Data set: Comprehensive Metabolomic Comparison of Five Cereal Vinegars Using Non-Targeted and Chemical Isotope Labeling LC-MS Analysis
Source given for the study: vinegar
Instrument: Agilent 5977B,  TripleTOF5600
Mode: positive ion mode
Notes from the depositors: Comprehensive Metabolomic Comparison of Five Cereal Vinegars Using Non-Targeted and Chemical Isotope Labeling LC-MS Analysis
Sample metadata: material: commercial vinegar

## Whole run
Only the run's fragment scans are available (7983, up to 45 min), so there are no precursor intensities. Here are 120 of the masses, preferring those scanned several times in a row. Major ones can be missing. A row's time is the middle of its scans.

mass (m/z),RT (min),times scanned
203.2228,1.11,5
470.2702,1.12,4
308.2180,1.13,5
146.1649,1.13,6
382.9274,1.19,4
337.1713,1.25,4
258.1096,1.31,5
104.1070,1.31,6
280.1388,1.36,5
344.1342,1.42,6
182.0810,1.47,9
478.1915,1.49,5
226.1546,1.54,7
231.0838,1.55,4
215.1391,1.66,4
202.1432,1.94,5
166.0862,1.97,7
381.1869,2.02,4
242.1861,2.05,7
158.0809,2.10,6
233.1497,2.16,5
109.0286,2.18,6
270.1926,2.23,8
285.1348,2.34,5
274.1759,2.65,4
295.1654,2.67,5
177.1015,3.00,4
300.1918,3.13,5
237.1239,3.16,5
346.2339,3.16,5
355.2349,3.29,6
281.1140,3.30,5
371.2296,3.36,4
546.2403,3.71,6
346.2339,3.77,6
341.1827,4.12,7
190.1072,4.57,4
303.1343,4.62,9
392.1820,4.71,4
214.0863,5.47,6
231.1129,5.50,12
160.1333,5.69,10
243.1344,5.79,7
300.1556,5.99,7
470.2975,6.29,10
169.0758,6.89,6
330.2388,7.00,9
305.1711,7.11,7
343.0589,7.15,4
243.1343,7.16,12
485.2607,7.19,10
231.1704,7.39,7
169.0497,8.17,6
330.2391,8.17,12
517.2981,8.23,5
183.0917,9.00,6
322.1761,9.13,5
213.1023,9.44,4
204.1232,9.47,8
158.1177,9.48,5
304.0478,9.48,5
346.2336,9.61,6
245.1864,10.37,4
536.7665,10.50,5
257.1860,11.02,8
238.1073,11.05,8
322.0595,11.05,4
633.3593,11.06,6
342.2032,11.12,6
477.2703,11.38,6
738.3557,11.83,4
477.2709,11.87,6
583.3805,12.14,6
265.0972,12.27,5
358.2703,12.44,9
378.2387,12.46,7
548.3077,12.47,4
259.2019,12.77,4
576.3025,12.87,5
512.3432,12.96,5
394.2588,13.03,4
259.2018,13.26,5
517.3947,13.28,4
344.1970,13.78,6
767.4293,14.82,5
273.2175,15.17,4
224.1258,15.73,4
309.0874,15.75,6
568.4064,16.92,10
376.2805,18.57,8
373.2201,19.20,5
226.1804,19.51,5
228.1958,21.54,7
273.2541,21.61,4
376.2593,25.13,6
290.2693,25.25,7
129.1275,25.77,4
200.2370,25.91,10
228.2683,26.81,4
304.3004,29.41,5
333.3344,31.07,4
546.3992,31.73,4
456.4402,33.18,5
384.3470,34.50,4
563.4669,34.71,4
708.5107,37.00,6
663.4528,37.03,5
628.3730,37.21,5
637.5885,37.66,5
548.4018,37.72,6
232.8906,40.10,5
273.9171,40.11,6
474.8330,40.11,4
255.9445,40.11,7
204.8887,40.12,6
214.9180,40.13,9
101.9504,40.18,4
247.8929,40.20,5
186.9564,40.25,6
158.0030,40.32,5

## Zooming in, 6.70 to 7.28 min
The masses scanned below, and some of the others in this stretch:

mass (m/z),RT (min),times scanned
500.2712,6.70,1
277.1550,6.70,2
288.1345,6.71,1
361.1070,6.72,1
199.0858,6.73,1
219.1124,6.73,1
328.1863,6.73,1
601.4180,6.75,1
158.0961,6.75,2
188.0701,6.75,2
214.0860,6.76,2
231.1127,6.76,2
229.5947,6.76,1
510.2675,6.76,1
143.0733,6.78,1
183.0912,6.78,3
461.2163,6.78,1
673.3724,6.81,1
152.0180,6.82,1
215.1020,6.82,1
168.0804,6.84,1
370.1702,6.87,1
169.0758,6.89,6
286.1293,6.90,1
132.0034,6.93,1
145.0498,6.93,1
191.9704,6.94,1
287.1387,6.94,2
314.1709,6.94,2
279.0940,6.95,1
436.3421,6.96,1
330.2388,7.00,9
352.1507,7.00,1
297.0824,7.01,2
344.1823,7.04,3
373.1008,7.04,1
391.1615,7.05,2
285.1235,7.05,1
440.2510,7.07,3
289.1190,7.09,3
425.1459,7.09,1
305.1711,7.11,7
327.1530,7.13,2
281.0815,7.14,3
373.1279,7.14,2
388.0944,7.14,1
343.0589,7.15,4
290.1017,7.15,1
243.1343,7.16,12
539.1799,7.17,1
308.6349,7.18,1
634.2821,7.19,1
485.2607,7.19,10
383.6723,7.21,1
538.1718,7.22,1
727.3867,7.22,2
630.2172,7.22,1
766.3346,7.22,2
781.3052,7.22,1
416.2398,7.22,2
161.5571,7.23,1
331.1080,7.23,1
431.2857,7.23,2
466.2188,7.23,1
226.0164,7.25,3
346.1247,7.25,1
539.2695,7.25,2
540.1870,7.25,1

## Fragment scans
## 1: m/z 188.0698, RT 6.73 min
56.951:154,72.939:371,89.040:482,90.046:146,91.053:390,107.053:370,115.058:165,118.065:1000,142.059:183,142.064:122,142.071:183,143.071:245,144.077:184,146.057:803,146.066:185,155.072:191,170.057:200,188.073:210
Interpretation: Composition C11H10NO2+; not identified further.

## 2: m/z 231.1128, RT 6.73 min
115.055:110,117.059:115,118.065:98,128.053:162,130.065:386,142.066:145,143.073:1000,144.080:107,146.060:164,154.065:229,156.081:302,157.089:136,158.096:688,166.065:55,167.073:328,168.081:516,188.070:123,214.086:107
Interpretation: C13H14N2O2, seen as [M+H]+. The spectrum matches Tetrahydroharman-3-carboxylic acid, CC1NC(C(=O)O)Cc2c1[nH]c1ccccc21 (MSI level 2).
Peak formulas, by exact mass:
115.055 C9H7+ (loss of C4H8N2O2)
117.059 C8H7N+•
118.065 C8H8N+ (loss of C5H7NO2)
130.065 C9H8N+ indolylmethyl (quinolinium)
142.066 C10H8N+ (loss of C3H7NO2)
143.073 C10H9N+•
144.080 C10H10N+ (loss of C3H5NO2)
146.060 C9H8NO+ (loss of C4H7NO)
154.065 C11H8N+ (loss of C2H7NO2)
156.081 C11H10N+ (loss of C2H5NO2)
157.089 C11H11N+•
158.096 C11H12N+ (loss of C2H3NO2)
167.073 C12H9N+•
168.081 C12H10N+ (loss of CH5NO2)

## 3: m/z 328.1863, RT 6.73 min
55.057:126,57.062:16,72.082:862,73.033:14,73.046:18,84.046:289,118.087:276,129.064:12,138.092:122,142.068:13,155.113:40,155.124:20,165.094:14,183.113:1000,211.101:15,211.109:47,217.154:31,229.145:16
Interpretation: Ion C15H26N3O5+, likely [M+H]+ of C15H25N3O5; structure open.
Peak formulas, by exact mass:
84.046 C4H6NO+
118.087 C5H12NO2+
138.092 C8H12NO+ (loss of C7H14N2O4)
183.113 C9H15N2O2+ (loss of C6H11NO3)
211.109 C10H15N2O3+ (loss of C5H11NO2)
Structure candidates, most likely first:
CC(C)C(NC(=O)C(NC(=O)C1CCC(=O)N1)C(C)C)C(=O)O as [M+H]+ (in silico): 19%
Glu-Val-Val, CC(C)C(NC(=O)C(NC(=O)C(N)CCC(=O)O)C(C)C)C(=O)O as [M+H-H2O]+: 11%
something else: 70%

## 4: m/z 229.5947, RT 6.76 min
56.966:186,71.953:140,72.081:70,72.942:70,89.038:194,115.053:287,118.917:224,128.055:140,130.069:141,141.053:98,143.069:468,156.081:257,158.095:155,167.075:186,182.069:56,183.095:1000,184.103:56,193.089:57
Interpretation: No annotation.

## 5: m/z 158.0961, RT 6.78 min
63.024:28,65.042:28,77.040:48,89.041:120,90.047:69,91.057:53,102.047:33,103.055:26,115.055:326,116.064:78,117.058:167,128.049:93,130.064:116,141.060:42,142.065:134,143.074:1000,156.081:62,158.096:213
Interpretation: Composition C11H12N+; not identified further. Possibly formed in the source.
Peak formulas, by exact mass:
115.055 C9H7+ (loss of C2H5N)
117.058 C8H7N+•
128.049 C9H6N+ (loss of C2H6)
130.064 C9H8N+ (loss of C2H4)
142.065 C10H8N+ (loss of CH4)
143.074 C10H9N+•
158.096 C11H12N+ (precursor)

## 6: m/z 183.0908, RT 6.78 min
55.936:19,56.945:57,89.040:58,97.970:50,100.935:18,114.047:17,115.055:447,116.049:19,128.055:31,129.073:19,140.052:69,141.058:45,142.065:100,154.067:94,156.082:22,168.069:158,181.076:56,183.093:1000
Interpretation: Ion C12H11N2+, likely [M+H]+ of C12H10N2; structure open.
Peak formulas, by exact mass:
89.040 C7H5+ (loss of C5H6N2)
115.055 C9H7+ (loss of C3H4N2)
116.049 C8H6N+ (loss of C4H5N)
141.058 C10H7N+•
142.065 C10H8N+ (loss of C2H3N)
168.069 C11H8N2+•
183.093 C12H11N2+ (precursor)

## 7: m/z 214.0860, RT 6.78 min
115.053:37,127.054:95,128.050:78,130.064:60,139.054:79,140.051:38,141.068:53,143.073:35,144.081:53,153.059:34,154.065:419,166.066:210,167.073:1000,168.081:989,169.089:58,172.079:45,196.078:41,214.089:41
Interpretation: Appears at about the same time as scan 2, and together they fit one molecule, C13H14N2O2, as [M+H]+ there and [M+H-NH3]+ here. That would make the ion C13H12NO2+.
Peak formulas, by exact mass:
127.054 C10H7+ (loss of C3H5NO2)
128.050 C9H6N+ (loss of C4H6O2)
130.064 C9H8N+ (loss of C4H4O2)
139.054 C11H7+ (loss of C2H5NO2)
144.081 C10H10N+ (loss of C3H2O2)
154.065 C11H8N+ (loss of C2H4O2)
166.066 C12H8N+ (loss of CH4O2)
167.073 C12H9N+•
168.081 C12H10N+ (loss of CH2O2)
214.089 C13H12NO2+ (precursor)

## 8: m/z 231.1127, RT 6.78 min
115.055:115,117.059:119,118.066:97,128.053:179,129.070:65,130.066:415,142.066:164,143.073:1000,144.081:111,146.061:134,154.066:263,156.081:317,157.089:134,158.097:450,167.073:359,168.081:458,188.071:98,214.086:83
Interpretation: [M+H]+ of Tetrahydroharman-3-carboxylic acid (C13H14N2O2); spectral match. CC1NC(C(=O)O)Cc2c1[nH]c1ccccc21.
Peak formulas, by exact mass:
115.055 C9H7+ (loss of C4H8N2O2)
118.066 C8H8N+ (loss of C5H7NO2)
129.070 C10H9+ (loss of C3H6N2O2)
130.066 C9H8N+ indolylmethyl (quinolinium)
142.066 C10H8N+ (loss of C3H7NO2)
143.073 C10H9N+•
144.081 C10H10N+ (loss of C3H5NO2)
146.061 C9H8NO+ (loss of C4H7NO)
154.066 C11H8N+ (loss of C2H7NO2)
156.081 C11H10N+ (loss of C2H5NO2)
157.089 C11H11N+•
158.097 C11H12N+ (loss of C2H3NO2)
167.073 C12H9N+•
168.081 C12H10N+ (loss of CH5NO2)

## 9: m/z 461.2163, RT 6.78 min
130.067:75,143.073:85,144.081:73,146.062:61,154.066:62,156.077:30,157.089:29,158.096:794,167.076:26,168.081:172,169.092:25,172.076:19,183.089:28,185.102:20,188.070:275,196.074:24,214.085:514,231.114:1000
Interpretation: Appears at about the same time as scan 2, and the two masses fit one molecule, C13H14N2O2, as [M+H]+ there and [2M+H]+ here. That would make the ion C26H29N4O4+.
Peak formulas, by exact mass:
144.081 C10H10N+
154.066 C11H8N+
158.096 C11H12N+
168.081 C12H10N+
188.070 C9H8N4O+•
214.085 C11H10N4O+•
231.114 C13H15N2O2+

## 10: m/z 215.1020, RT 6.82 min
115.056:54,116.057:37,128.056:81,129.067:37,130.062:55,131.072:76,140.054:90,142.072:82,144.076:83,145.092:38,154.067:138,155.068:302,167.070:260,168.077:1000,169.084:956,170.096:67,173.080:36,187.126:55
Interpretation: By mass alone: 144.076 C5H10N3O2+.

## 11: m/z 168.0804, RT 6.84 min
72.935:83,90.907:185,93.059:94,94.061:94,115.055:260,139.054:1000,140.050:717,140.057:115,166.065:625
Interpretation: Composition C12H10N+; not identified further.
Peak formulas, by exact mass:
115.055 C9H7+ (loss of C3H3N)
139.054 C11H7+ (loss of CH3N)
140.050 C10H6N+ (loss of C2H4)

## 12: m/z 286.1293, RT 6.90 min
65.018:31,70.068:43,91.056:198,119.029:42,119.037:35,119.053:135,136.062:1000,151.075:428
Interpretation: Ion C14H16N5O2+, likely [M+H]+ of C14H15N5O2; structure open.
Peak formulas, by exact mass:
136.062 C5H6N5+ (loss of C9H10O2)
151.075 C9H11O2+ (loss of C5H5N5)

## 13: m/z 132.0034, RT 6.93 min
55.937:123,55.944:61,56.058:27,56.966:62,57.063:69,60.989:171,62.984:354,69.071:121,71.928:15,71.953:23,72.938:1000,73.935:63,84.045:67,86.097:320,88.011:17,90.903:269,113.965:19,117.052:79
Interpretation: Likely inorganic or metal-containing ion.

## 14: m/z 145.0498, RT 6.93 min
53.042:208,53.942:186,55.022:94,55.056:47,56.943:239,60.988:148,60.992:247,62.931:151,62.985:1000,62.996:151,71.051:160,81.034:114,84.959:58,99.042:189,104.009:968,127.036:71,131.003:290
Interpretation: Composition C6H9O4+; not identified further. Some main peaks are unassigned, so the spectrum may be mixed.

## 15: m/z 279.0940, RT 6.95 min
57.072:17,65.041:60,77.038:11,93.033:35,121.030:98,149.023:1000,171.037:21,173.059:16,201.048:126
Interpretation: Composition C18H16OP+; not identified further. Some main peaks are unassigned, so the spectrum may be mixed.

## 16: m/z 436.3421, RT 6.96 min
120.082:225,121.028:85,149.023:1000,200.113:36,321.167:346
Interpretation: Composition C26H46NO4+; not identified further. Likely class: Benzene and substituted derivatives.
Peak formulas, by exact mass:
121.028 C7H5O2+
149.023 C8H5O3+

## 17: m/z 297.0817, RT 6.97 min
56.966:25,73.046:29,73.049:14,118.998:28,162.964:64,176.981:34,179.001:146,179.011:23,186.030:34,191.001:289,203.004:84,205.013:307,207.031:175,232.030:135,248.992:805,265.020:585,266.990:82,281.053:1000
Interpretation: Likely siloxane background ion.

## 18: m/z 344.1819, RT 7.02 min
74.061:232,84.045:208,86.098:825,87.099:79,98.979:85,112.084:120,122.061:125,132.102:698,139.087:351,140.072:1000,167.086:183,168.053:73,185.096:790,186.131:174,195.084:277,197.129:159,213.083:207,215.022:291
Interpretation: Composition C15H26N3O6+; not identified further.
Peak formulas, by exact mass:
74.061 C3H8NO+
84.045 C4H6NO+
122.061 C7H8NO+
132.102 C6H14NO2+
139.087 C7H11N2O+
140.072 C7H10NO2+
167.086 C13H11+
185.096 C13H13O+
197.129 C10H17N2O2+ (loss of C5H9NO4)

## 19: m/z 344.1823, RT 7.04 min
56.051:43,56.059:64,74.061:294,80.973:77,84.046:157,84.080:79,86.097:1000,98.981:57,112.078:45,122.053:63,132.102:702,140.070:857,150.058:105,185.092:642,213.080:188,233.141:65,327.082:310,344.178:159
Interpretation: Composition C15H26N3O6+; not identified further.
Peak formulas, by exact mass:
56.051 C3H6N+
74.061 C3H8NO+
84.080 C5H10N+
86.097 C5H12N+
132.102 C6H14NO2+
140.070 C7H10NO2+
185.092 C8H13N2O3+ (loss of C7H13NO3)
213.080 C13H11NO2+•
344.178 C15H26N3O6+ (precursor)

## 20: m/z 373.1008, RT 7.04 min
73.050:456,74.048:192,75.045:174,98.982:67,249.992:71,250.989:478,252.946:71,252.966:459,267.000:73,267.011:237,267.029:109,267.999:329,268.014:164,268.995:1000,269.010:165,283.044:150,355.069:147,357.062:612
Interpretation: By mass alone: 75.045 C3H7O2+.

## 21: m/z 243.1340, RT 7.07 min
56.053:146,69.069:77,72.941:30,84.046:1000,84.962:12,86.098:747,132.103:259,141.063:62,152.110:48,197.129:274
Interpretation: Composition C11H19N2O4+; not identified further.
Peak formulas, by exact mass:
69.069 C5H9+ (loss of C6H10N2O4)
84.046 C4H6NO+ (loss of C7H13NO3)
132.103 C6H14NO2+ (loss of C5H5NO2)
197.129 C10H17N2O2+ (loss of CH2O2)

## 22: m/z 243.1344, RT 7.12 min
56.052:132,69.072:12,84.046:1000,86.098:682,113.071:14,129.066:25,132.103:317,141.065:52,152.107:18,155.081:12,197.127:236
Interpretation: Composition C11H19N2O4+; not identified further.
Peak formulas, by exact mass:
84.046 C4H6NO+ (loss of C7H13NO3)
132.103 C6H14NO2+ (loss of C5H5NO2)
141.065 C6H9N2O2+ (loss of C5H10O2)

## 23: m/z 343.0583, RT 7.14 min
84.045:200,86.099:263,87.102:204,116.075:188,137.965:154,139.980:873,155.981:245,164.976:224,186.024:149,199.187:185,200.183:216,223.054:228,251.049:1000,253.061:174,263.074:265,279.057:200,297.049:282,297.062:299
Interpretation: Neutral losses: C8H13NO5 to 139.980. By mass alone: 84.045 C4H6NO+.

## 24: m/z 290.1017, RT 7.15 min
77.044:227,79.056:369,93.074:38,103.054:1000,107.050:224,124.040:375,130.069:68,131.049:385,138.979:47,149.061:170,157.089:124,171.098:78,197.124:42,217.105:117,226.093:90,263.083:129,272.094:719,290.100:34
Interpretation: Ion C15H16NO5+, likely [M+H]+ of C15H15NO5; structure open.
Peak formulas, by exact mass:
103.054 C8H7+ (loss of C7H9NO5)
107.050 C7H7O+ (loss of C8H9NO4)
124.040 C6H6NO2+ (loss of C9H10O3)
131.049 C9H7O+ (loss of C6H9NO4)
149.061 C9H9O2+ (loss of C6H7NO3)
157.089 C11H11N+•
272.094 C15H14NO4+ (loss of H2O)
290.100 C15H16NO5+ (precursor)
Structure candidates for C15H15NO5 [M+H]+, most likely first:
O=C(O)C(Cc1ccccc1)n1cc(O)c(=O)cc1CO (in silico): 13%
something else: 87%

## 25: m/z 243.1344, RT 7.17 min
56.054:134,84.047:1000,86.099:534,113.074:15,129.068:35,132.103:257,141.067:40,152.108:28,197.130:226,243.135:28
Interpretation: Neutral losses: CH2O2 to 197.130. By mass alone: 132.103 C6H14NO2+.

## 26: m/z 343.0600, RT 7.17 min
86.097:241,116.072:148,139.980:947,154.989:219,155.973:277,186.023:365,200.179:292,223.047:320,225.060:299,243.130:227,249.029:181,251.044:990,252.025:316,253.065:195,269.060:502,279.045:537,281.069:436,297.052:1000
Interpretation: Neutral losses: CH2O2 + H2O to 279.045, C2H2O3 to 269.060, C8H13NO5 to 139.980. By mass alone: 86.097 C5H12N+.

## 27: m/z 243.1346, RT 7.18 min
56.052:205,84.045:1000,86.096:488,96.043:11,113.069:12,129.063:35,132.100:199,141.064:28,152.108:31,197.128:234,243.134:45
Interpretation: Composition C11H19N2O4+; not identified further.
Peak formulas, by exact mass:
84.045 C4H6NO+ (loss of C7H13NO3)
86.096 C5H12N+ (loss of C6H7NO4)
197.128 C10H17N2O2+ (loss of CH2O2)
243.134 C11H19N2O4+ (precursor)

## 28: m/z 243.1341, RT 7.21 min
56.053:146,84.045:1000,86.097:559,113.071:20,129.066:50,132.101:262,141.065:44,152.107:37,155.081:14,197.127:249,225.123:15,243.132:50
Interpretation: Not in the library, but it fragments like Pyroglutamylvaline (CC(C)C(NC(=O)C1CCC(=O)N1)C(=O)O) offset by +14.0157 = +CH2. Ion C11H19N2O4+, neutral C11H18N2O4. Probably one more CH2 (methylated form or homolog); the site is not known. The link is tentative.
Peak formulas, by exact mass:
84.045 C4H6NO+ (loss of C7H13NO3)
86.097 C5H12N+ (loss of C6H7NO4)
129.066 C5H9N2O2+ (loss of C6H10O2)
132.101 C6H14NO2+ (loss of C5H5NO2)
152.107 C9H14NO+ (loss of C2H5NO3)
197.127 C10H17N2O2+ (loss of CH2O2)
225.123 C11H17N2O3+ (loss of H2O)
243.132 C11H19N2O4+ (precursor)

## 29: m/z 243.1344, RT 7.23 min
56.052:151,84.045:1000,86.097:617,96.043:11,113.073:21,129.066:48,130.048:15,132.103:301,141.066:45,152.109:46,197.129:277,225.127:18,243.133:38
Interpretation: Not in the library, but it fragments like Pyroglutamylvaline (CC(C)C(NC(=O)C1CCC(=O)N1)C(=O)O) offset by +14.0157 = +CH2. Ion C11H19N2O4+, neutral C11H18N2O4. Probably one more CH2 (methylated form or homolog); the site is not known. The formula is firmer than the structure.
Peak formulas, by exact mass:
84.045 C4H6NO+ (loss of C7H13NO3)
86.097 C5H12N+ (loss of C6H7NO4)
129.066 C5H9N2O2+ (loss of C6H10O2)
132.103 C6H14NO2+ (loss of C5H5NO2)
197.129 C10H17N2O2+ (loss of CH2O2)
243.133 C11H19N2O4+ (precursor)

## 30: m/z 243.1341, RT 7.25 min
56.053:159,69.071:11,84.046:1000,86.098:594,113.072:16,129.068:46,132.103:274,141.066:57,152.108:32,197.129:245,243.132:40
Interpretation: Neutral losses: CH2O2 to 197.129. By mass alone: 141.066 C6H9N2O2+, 132.103 C6H14NO2+.

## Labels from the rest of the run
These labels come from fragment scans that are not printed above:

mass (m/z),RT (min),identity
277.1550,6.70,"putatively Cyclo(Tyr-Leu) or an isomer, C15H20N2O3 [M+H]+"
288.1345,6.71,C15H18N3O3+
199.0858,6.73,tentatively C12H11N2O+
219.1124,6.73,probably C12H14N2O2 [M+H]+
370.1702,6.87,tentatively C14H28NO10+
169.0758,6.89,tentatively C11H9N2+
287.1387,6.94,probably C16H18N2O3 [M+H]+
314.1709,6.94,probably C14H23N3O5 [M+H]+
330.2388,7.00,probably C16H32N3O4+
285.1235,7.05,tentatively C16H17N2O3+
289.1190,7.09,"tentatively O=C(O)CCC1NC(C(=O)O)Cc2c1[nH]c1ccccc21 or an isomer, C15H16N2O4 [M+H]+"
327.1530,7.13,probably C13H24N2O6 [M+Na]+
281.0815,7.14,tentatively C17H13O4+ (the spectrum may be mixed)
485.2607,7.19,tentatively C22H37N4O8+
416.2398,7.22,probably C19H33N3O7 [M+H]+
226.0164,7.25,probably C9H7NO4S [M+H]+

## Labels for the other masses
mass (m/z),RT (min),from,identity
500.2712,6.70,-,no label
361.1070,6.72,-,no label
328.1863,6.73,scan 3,probably C15H25N3O5 [M+H]+
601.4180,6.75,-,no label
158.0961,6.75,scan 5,C11H12N+
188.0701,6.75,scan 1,probably C11H10NO2+
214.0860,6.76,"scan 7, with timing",probably [M+H-NH3]+ of the molecule that gives 231.1127 (putatively Tetrahydroharman-3-carboxylic acid)
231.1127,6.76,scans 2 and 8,"putatively Tetrahydroharman-3-carboxylic acid, C13H14N2O2 [M+H]+"
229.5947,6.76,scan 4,no label
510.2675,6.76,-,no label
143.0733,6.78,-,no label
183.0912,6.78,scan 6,probably C12H10N2 [M+H]+
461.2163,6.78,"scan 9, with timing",probably [2M+H]+ of the molecule that gives 231.1127 (putatively Tetrahydroharman-3-carboxylic acid)
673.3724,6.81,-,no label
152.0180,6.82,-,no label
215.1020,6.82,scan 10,no label
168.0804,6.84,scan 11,C12H10N+
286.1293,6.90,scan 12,probably C14H15N5O2 [M+H]+
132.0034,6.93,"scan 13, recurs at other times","probably an inorganic or metal-containing ion (perhaps background, or a peak's tail)"
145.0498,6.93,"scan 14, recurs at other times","probably C6H9O4+ (the spectrum may be mixed) (perhaps background, or a peak's tail)"
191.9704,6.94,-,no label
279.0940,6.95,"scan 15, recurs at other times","probably C18H16OP+ (the spectrum may be mixed) (perhaps background, or a peak's tail)"
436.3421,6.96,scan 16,C26H46NO4+
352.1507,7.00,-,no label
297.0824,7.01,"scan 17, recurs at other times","probably a siloxane background ion (perhaps background, or a peak's tail)"
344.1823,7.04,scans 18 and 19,C15H26N3O6+
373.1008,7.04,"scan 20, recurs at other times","no label (perhaps background, or a peak's tail)"
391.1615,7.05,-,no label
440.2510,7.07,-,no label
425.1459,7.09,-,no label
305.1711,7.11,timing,probably [M+H]+ of the molecule that gives 327.1530 (C13H24N2O6)
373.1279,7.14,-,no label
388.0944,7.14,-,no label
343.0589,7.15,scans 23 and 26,no label
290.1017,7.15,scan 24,probably C15H15NO5 [M+H]+
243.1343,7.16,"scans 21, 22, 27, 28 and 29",C11H19N2O4+
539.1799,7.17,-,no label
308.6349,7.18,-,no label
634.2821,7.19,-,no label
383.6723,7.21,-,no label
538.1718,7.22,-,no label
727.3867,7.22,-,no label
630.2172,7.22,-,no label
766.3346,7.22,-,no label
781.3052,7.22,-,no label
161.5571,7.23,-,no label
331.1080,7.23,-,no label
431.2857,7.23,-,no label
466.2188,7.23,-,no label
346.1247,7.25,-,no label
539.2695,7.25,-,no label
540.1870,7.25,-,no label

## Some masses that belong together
- At 6.76 min, 3 masses probably come from one molecule, putatively Tetrahydroharman-3-carboxylic acid (C13H14N2O2): 231.1127 [M+H]+, 461.2163 [2M+H]+ and 214.0860 [M+H-NH3]+.
- At 7.13 min, 2 masses probably come from one molecule, C13H24N2O6: 327.1530 [M+Na]+ and 305.1711 [M+H]+.